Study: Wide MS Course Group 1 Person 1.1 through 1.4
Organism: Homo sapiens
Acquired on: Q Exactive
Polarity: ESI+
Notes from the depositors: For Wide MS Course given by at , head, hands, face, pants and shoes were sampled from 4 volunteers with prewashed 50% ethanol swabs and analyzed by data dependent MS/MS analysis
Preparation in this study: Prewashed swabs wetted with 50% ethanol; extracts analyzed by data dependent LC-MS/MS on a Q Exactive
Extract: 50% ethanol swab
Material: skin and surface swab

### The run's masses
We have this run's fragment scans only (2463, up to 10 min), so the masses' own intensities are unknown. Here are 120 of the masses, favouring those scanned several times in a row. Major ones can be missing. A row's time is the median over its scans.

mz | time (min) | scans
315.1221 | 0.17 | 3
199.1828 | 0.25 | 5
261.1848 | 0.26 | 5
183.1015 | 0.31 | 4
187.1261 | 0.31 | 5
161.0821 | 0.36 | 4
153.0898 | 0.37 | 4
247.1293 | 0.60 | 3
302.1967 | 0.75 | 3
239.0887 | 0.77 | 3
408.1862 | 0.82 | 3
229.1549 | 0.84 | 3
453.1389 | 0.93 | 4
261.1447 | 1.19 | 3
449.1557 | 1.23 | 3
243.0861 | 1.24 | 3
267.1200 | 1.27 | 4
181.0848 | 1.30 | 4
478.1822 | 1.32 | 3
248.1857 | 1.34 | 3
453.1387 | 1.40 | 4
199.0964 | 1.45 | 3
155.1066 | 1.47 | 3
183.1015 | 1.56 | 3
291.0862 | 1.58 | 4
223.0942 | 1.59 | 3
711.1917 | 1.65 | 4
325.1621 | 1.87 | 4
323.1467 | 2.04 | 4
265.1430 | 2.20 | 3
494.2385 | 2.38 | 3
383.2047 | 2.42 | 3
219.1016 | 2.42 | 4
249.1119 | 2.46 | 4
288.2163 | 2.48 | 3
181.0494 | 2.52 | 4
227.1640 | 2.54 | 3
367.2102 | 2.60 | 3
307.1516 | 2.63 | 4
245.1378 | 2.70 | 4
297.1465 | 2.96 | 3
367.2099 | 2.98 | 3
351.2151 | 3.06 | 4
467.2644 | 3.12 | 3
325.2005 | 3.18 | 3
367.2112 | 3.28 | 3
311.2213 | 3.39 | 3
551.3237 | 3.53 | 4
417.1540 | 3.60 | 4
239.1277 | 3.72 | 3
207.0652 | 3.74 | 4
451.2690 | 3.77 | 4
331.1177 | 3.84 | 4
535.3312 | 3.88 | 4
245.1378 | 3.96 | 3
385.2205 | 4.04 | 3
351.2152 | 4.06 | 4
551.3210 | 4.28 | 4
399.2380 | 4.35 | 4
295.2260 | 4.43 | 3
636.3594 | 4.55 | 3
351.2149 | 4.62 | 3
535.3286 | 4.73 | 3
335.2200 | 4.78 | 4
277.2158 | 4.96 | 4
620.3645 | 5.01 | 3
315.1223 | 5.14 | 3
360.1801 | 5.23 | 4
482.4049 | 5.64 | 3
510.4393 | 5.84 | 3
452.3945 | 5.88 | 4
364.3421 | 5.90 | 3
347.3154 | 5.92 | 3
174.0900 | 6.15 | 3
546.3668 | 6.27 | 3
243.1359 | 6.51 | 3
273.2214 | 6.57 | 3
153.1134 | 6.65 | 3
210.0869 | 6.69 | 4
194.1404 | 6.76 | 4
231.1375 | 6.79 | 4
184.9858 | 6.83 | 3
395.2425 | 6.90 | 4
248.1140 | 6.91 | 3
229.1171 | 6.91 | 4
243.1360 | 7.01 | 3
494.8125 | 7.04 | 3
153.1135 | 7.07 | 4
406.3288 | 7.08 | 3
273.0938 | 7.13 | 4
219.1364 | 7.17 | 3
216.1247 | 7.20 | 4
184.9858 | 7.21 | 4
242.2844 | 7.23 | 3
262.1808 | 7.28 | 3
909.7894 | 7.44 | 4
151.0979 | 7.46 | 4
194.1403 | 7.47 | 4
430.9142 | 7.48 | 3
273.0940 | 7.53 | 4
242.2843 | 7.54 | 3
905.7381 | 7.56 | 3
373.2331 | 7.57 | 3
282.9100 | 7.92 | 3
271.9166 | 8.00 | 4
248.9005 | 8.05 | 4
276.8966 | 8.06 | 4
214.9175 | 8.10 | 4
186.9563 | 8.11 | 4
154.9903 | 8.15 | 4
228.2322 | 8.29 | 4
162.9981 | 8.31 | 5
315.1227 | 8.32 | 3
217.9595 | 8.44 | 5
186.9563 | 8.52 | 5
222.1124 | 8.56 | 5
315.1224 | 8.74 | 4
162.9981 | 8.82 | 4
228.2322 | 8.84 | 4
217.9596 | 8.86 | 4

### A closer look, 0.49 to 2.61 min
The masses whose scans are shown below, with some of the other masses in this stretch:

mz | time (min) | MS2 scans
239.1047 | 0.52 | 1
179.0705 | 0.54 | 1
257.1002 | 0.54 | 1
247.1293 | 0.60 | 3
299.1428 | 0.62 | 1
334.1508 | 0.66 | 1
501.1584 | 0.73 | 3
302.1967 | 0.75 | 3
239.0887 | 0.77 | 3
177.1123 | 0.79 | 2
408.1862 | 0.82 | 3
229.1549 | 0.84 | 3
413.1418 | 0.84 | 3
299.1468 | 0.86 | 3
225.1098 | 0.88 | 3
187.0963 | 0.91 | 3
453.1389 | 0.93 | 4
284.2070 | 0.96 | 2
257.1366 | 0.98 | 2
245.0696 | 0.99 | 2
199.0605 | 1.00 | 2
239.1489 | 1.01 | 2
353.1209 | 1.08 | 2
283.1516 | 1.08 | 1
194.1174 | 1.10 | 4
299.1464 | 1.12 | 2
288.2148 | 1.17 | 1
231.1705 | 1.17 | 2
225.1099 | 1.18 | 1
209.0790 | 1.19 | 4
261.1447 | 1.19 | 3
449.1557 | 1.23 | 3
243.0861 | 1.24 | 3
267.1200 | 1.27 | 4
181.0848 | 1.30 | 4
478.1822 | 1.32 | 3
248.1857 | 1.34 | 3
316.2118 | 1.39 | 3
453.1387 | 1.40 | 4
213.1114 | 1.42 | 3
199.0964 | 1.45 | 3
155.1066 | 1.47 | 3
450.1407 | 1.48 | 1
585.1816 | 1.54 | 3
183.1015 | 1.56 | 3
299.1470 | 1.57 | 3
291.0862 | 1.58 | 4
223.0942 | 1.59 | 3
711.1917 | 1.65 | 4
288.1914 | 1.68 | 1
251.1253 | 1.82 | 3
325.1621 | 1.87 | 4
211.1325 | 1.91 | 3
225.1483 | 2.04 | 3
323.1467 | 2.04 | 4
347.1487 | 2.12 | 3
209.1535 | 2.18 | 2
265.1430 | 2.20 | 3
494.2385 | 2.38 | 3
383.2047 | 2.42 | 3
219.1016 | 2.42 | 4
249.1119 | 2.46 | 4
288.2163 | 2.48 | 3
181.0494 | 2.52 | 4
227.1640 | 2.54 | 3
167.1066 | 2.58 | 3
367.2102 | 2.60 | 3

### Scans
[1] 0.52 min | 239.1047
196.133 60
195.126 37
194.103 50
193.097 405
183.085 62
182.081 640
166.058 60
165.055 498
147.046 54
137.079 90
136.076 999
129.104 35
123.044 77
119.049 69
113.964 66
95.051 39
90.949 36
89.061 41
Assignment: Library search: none. No confident formula. By mass alone: 123.044 C7H7O2+.

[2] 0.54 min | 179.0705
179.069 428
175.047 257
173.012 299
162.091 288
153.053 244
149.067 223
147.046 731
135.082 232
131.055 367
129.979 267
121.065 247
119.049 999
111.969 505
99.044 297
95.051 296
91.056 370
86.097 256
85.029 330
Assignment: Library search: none. No confident formula. Mass differences fit C2H4O2 to 119.049. By mass alone: 121.065 C8H9O+, 99.044 C5H7O2+, 85.029 C4H5O2+.

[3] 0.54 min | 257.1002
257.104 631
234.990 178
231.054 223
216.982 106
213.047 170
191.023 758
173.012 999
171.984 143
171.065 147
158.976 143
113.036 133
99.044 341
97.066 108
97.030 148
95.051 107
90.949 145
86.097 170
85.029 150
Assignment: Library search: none. No confident formula. By mass alone: 99.044 C5H7O2+, 86.097 C5H12N+, 85.029 C4H5O2+. Commonly read as 86.097 (leucine or isoleucine immonium), though other structures fit.

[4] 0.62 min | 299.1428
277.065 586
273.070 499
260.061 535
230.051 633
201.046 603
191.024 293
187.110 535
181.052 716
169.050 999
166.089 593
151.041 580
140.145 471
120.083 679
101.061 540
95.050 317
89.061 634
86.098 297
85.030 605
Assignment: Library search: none. No confident formula.

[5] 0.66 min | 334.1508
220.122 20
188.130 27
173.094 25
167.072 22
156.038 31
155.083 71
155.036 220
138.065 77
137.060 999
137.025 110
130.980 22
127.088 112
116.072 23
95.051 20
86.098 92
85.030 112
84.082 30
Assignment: Best ion formula, uncertain: C14H24NO8+. This scan alone may not settle the call. (p = 0.83).
Peaks: m/z 137.060 C8H9O2+ (C6H15NO6 lost)

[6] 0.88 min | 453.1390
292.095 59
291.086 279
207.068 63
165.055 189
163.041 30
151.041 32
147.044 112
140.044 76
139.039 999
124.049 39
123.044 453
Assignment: [M+H]+ of C21H24O11; a weak lead is Catechin 7-O-glucopyranoside, OCC1OC(Oc2cc(O)c3c(c2)OC(c2ccc(O)c(O)c2)C(O)C3)C(O)C(O)C1O or something close to it. (p = 0.50). Likely class: Flavonoids.
Peaks: m/z 123.044 C7H7O2+; m/z 139.039 C7H7O3+; m/z 147.044 C9H7O2+; m/z 165.055 C9H9O3+; m/z 291.086 C15H15O6+ (C6H10O5 lost)

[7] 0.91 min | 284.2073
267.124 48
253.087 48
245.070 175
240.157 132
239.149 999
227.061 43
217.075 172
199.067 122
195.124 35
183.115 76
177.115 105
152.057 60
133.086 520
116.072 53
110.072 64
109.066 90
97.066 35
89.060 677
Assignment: Ion C12H30NO6+, likely [M+NH4]+ of C12H26O6; structure open. This scan alone may not settle the call. (p = 0.76).
Candidates for C12H26O6 [M+NH4]+, with the chance of each: 39% 3,6,9,12,15-Pentaoxaheptadecan-1-ol, CCOCCOCCOCCOCCOCCO; 61% none of these
Peaks: m/z 89.060 C4H9O2+; m/z 133.086 C6H13O3+; m/z 239.149 C10H23O6+ (C2H7N lost)

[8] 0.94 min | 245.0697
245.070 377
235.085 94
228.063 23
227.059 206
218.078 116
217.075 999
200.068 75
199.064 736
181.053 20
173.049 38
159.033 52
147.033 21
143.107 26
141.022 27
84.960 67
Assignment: Likely metal adduct ion. (p = 0.85)

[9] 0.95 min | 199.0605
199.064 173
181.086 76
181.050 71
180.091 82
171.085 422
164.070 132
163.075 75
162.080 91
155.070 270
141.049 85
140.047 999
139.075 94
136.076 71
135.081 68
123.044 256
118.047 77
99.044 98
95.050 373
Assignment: [M+H]+ of C9H10O5; a weak lead is Syringic acid, COc1cc(C(=O)O)cc(OC)c1O or something close to it. (p = 0.53).
Candidates for C9H10O5 [M+H]+, with the chance of each: 33% Syringic acid, COc1cc(C(=O)O)cc(OC)c1O; 16% 3-Hydroxy-4,5-dimethoxybenzoic acid, COc1cc(C(=O)O)cc(O)c1OC; 51% none of these
Peaks: m/z 95.050 C6H7O+ (C3H4O4 lost); m/z 99.044 C5H7O2+ (C4H4O3 lost); m/z 123.044 C7H7O2+ (C2H4O3 lost); m/z 140.047 C7H8O3+•; m/z 155.070 C8H11O3+ (CO2 lost); m/z 181.050 C9H9O4+ (H2O lost)

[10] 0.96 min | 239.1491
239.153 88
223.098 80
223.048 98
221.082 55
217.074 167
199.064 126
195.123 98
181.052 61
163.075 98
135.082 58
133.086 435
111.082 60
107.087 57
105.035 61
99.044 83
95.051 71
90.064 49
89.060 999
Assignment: [M+H]+ of C10H22O6; a weak lead is pentaethylene glycol, OCCOCCOCCOCCOCCO or something close to it. (p = 0.58).
Candidates for C10H22O6 [M+H]+, with the chance of each: 43% pentaethylene glycol, OCCOCCOCCOCCOCCO; 57% none of these
Peaks: m/z 89.060 C4H9O2+ (C6H14O4 lost); m/z 99.044 C5H7O2+; m/z 133.086 C6H13O3+ (C4H10O3 lost); m/z 195.123 C8H19O5+ (C2H4O lost)

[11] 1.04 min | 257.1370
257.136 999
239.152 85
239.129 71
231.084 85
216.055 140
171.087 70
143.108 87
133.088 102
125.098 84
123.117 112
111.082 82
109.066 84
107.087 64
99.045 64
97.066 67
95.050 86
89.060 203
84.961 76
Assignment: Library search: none. No confident formula. By mass alone: 171.087 C6H11N4O2+, 123.117 C9H15+, 89.060 C4H9O2+. Commonly read as 89.060 (polyethylene glycol unit), though other structures fit.

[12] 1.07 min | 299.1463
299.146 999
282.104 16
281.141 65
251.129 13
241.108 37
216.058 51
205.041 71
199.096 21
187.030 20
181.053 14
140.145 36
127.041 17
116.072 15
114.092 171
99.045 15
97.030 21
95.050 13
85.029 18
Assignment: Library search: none. No confident formula. By mass alone: 114.092 C6H12NO+.

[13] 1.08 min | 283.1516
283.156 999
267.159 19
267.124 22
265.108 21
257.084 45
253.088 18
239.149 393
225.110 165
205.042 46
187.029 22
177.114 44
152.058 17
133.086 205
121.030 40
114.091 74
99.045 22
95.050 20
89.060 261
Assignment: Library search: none. No confident formula. By mass alone: 133.086 C6H13O3+, 114.091 C6H12NO+, 89.060 C4H9O2+. Commonly read as 133.086 (polyethylene glycol unit), 89.060 (polyethylene glycol unit), though other structures fit.

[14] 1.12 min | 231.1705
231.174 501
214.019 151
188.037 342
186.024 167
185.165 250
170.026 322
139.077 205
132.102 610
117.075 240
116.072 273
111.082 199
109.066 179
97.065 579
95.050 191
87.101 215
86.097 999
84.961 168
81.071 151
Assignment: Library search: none. Tentative formulas, best first: C11H23N2O3+, score 0.37. Mass differences fit CH2O2 to 185.165. By mass alone: 132.102 C6H14NO2+, 97.065 C6H9O+, 86.097 C5H12N+. Commonly read as 86.097 (leucine or isoleucine immonium), though other structures fit.

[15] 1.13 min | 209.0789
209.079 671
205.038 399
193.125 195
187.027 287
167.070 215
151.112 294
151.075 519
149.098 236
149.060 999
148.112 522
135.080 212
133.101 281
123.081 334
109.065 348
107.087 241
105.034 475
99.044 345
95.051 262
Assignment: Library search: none. No confident formula. By mass alone: 109.065 C7H9O+, 99.044 C5H7O2+.

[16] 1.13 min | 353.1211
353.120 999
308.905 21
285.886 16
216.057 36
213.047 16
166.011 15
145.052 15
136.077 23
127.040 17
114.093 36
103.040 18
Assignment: Best ion formula, uncertain: C15H22NaO8+. Another ion of the same compound would help confirm this.

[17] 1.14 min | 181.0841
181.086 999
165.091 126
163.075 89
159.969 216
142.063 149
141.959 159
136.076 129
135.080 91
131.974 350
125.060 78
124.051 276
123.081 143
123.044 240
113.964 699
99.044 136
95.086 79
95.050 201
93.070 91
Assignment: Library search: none. No confident formula. By mass alone: 136.076 C8H10NO+, 125.060 C7H9O2+, 124.051 C5H6N3O+, 123.044 C7H7O2+, 99.044 C5H7O2+, 95.086 C7H11+. Commonly read as 136.076 (tyrosine immonium), though other structures fit.

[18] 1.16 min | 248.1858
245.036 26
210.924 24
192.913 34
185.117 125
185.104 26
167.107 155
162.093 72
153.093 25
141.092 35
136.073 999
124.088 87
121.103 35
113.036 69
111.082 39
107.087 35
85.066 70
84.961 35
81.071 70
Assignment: Best ion formula, uncertain: C12H26NO4+. (p = 0.56).
Peaks: m/z 167.107 C10H15O2+; m/z 185.117 C10H17O3+

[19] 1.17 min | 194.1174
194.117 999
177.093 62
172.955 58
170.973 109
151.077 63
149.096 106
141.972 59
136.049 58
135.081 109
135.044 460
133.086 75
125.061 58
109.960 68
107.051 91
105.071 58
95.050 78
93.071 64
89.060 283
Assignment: The ion is C11H16NO2+.

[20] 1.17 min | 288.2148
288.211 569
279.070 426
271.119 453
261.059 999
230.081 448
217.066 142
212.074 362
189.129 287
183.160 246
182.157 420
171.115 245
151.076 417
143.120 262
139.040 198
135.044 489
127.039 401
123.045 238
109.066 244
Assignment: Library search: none. No confident formula.

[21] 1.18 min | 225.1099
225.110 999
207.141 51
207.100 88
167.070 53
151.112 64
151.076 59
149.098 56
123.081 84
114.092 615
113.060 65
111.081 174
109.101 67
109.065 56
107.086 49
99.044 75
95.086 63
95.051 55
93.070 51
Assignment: Best ion formula, uncertain: C10H18NaO4+. (p = 0.85).
Candidates for C10H18O4 [M+Na]+, with the chance of each: 12% Sebacic acid, O=C(O)CCCCCCCCC(=O)O; 88% none of these
Peaks: m/z 93.070 C7H9+; m/z 95.086 C7H11+ (C3H7NaO4 lost); m/z 99.044 C5H7O2+ (C5H11NaO2 lost); m/z 107.086 C8H11+; m/z 109.065 C7H9O+; m/z 109.101 C8H13+ (C2H5NaO4 lost); m/z 111.081 C7H11O+ (C3H7NaO3 lost); m/z 113.060 C6H9O2+ (C4H9NaO2 lost); m/z 151.076 C9H11O2+; m/z 151.112 C10H15O+; m/z 207.100 C10H16NaO3+ (H2O lost); m/z 225.110 C10H18NaO4+ precursor

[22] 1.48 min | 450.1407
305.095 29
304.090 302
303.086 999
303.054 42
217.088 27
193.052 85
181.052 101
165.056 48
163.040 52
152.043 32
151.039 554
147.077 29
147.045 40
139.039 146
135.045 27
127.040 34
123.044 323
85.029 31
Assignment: Best ion formula, uncertain: C21H24NO10+. (p = 0.52).
Candidates for C21H23NO10 [M+H]+, with the chance of each: 14% O=C(O)CCC(NCc1c(O)cc(O)c2c1OC(c1ccc(O)c(O)c1)C(O)C2)C(=O)O (in silico); 86% none of these
Peaks: m/z 123.044 C7H7O2+; m/z 139.039 C7H7O3+; m/z 151.039 C8H7O3+; m/z 165.056 C9H9O3+; m/z 181.052 C12H7NO+•; m/z 303.086 C16H15O6+ (C5H9NO4 lost)

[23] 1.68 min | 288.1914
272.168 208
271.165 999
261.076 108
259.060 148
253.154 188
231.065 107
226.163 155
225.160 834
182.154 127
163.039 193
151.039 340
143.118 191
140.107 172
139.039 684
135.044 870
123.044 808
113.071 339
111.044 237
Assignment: Ion C13H26N3O4+, likely [M+H]+ of C13H25N3O4; structure open. (p = 0.87).
Candidates for C13H25N3O4 [M+H]+, with the chance of each: 10% Citrulline-C7:0, CCCCCCC(=O)NC(CCCNC(N)=O)C(=O)O (in silico); 90% none of these
Peaks: m/z 111.044 C6H7O2+ (C7H19N3O2 lost); m/z 113.071 C5H9N2O+ (C8H17NO3 lost); m/z 123.044 C7H7O2+; m/z 135.044 C8H7O2+; m/z 139.039 C7H7O3+; m/z 140.107 C8H14NO+ (C5H12N2O3 lost); m/z 143.118 C7H15N2O+ (C6H11NO3 lost); m/z 151.039 C8H7O3+; m/z 182.154 C11H20NO+ (C2H6N2O3 lost); m/z 225.160 C12H21N2O2+ (CH5NO2 lost); m/z 253.154 C13H21N2O3+ (H2O + NH3 lost); m/z 271.165 C13H23N2O4+ (NH3 lost)

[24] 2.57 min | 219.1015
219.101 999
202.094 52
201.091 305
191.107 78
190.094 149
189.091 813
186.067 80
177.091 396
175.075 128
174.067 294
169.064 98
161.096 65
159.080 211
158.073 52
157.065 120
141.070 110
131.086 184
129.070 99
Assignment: The ion is C13H15O3+. Possibly formed in the source. (p = 1.00).
Peaks: m/z 129.070 C10H9+ (C3H6O3 lost); m/z 131.086 C10H11+ (C3H4O3 lost); m/z 141.070 C11H9+ (C2H6O3 lost); m/z 157.065 C11H9O+ (C2H6O2 lost); m/z 159.080 C11H11O+ (C2H4O2 lost); m/z 161.096 C11H13O+ (C2H2O2 lost); m/z 169.064 C12H9O+; m/z 174.067 C11H10O2+•; m/z 175.075 C11H11O2+ (C2H4O lost); m/z 177.091 C11H13O2+ (C2H2O lost); m/z 189.091 C12H13O2+ (CH2O lost); m/z 191.107 C12H15O2+ (CO lost); m/z 201.091 C13H13O2+ (H2O lost); m/z 219.101 C13H15O3+ precursor

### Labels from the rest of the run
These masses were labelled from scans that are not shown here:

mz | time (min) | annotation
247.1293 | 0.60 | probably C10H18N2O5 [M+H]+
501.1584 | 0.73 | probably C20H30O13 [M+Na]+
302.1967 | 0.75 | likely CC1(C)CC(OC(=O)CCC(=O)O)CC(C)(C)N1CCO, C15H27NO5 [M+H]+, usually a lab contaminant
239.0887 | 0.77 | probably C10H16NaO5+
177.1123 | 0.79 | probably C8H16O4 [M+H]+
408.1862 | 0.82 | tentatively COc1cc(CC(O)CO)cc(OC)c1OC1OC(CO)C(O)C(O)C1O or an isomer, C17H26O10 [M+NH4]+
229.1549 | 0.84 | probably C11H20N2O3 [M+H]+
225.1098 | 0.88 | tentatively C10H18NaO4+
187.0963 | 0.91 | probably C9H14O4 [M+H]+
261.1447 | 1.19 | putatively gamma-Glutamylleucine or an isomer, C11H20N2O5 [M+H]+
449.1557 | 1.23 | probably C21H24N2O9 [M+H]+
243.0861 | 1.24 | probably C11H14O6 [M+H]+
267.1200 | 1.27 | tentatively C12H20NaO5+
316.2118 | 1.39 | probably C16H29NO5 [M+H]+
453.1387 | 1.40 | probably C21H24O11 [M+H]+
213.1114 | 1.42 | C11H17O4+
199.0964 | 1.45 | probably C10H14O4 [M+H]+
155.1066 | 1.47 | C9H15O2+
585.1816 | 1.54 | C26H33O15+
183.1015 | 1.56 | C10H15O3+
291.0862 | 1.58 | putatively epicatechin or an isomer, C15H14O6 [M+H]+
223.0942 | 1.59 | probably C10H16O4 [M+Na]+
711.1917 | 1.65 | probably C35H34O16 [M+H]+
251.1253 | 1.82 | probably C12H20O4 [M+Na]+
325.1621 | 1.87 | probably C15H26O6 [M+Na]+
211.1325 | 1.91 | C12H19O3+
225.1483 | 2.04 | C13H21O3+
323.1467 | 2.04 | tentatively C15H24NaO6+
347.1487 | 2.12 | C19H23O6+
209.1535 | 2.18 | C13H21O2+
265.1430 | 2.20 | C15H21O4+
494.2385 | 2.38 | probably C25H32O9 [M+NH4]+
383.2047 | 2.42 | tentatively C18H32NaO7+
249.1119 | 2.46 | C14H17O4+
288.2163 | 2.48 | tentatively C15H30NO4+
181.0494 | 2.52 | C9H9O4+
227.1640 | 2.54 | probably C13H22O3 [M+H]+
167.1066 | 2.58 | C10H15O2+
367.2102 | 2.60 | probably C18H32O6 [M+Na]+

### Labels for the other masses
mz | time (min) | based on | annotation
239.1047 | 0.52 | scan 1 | unknown
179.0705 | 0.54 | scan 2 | unknown
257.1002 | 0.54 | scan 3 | unknown
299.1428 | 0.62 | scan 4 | unknown
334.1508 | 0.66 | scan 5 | tentatively C14H24NO8+
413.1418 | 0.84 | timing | probably [M+Na]+ of the molecule that gives 408.1862 (tentatively COc1cc(CC(O)CO)cc(OC)c1OC1OC(CO)C(O)C(O)C1O or an isomer)
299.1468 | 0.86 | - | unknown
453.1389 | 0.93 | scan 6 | tentatively Catechin 7-O-glucopyranoside or an isomer, C21H24O11 [M+H]+
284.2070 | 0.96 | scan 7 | probably C12H26O6 [M+NH4]+
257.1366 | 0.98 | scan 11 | unknown
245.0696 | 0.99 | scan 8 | probably a metal adduct ion
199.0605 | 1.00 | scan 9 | tentatively Syringic acid or an isomer, C9H10O5 [M+H]+
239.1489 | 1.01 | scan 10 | tentatively pentaethylene glycol or an isomer, C10H22O6 [M+H]+, usually a lab contaminant
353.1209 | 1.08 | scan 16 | tentatively C15H22NaO8+
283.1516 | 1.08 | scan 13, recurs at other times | unknown (perhaps background, or a peak's tail)
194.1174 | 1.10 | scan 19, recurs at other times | probably C11H16NO2+ (perhaps background, or a peak's tail)
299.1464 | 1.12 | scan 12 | unknown
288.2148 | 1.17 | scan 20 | unknown
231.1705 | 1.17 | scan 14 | unknown
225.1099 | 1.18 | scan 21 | tentatively C10H18NaO4+
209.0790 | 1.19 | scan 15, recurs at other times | unknown (perhaps background, or a peak's tail)
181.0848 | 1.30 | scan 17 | unknown
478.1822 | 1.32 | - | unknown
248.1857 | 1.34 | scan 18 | tentatively C12H26NO4+
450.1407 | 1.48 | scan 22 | tentatively C21H24NO10+
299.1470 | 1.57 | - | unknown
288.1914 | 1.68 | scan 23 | probably C13H25N3O4 [M+H]+
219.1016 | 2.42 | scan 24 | C13H15O3+

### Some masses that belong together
- At 0.82 min, 2 masses probably come from one molecule, tentatively COc1cc(CC(O)CO)cc(OC)c1OC1OC(CO)C(O)C(O)C1O or an isomer (C17H26O10): 408.1862 [M+NH4]+ and 413.1418 [M+Na]+.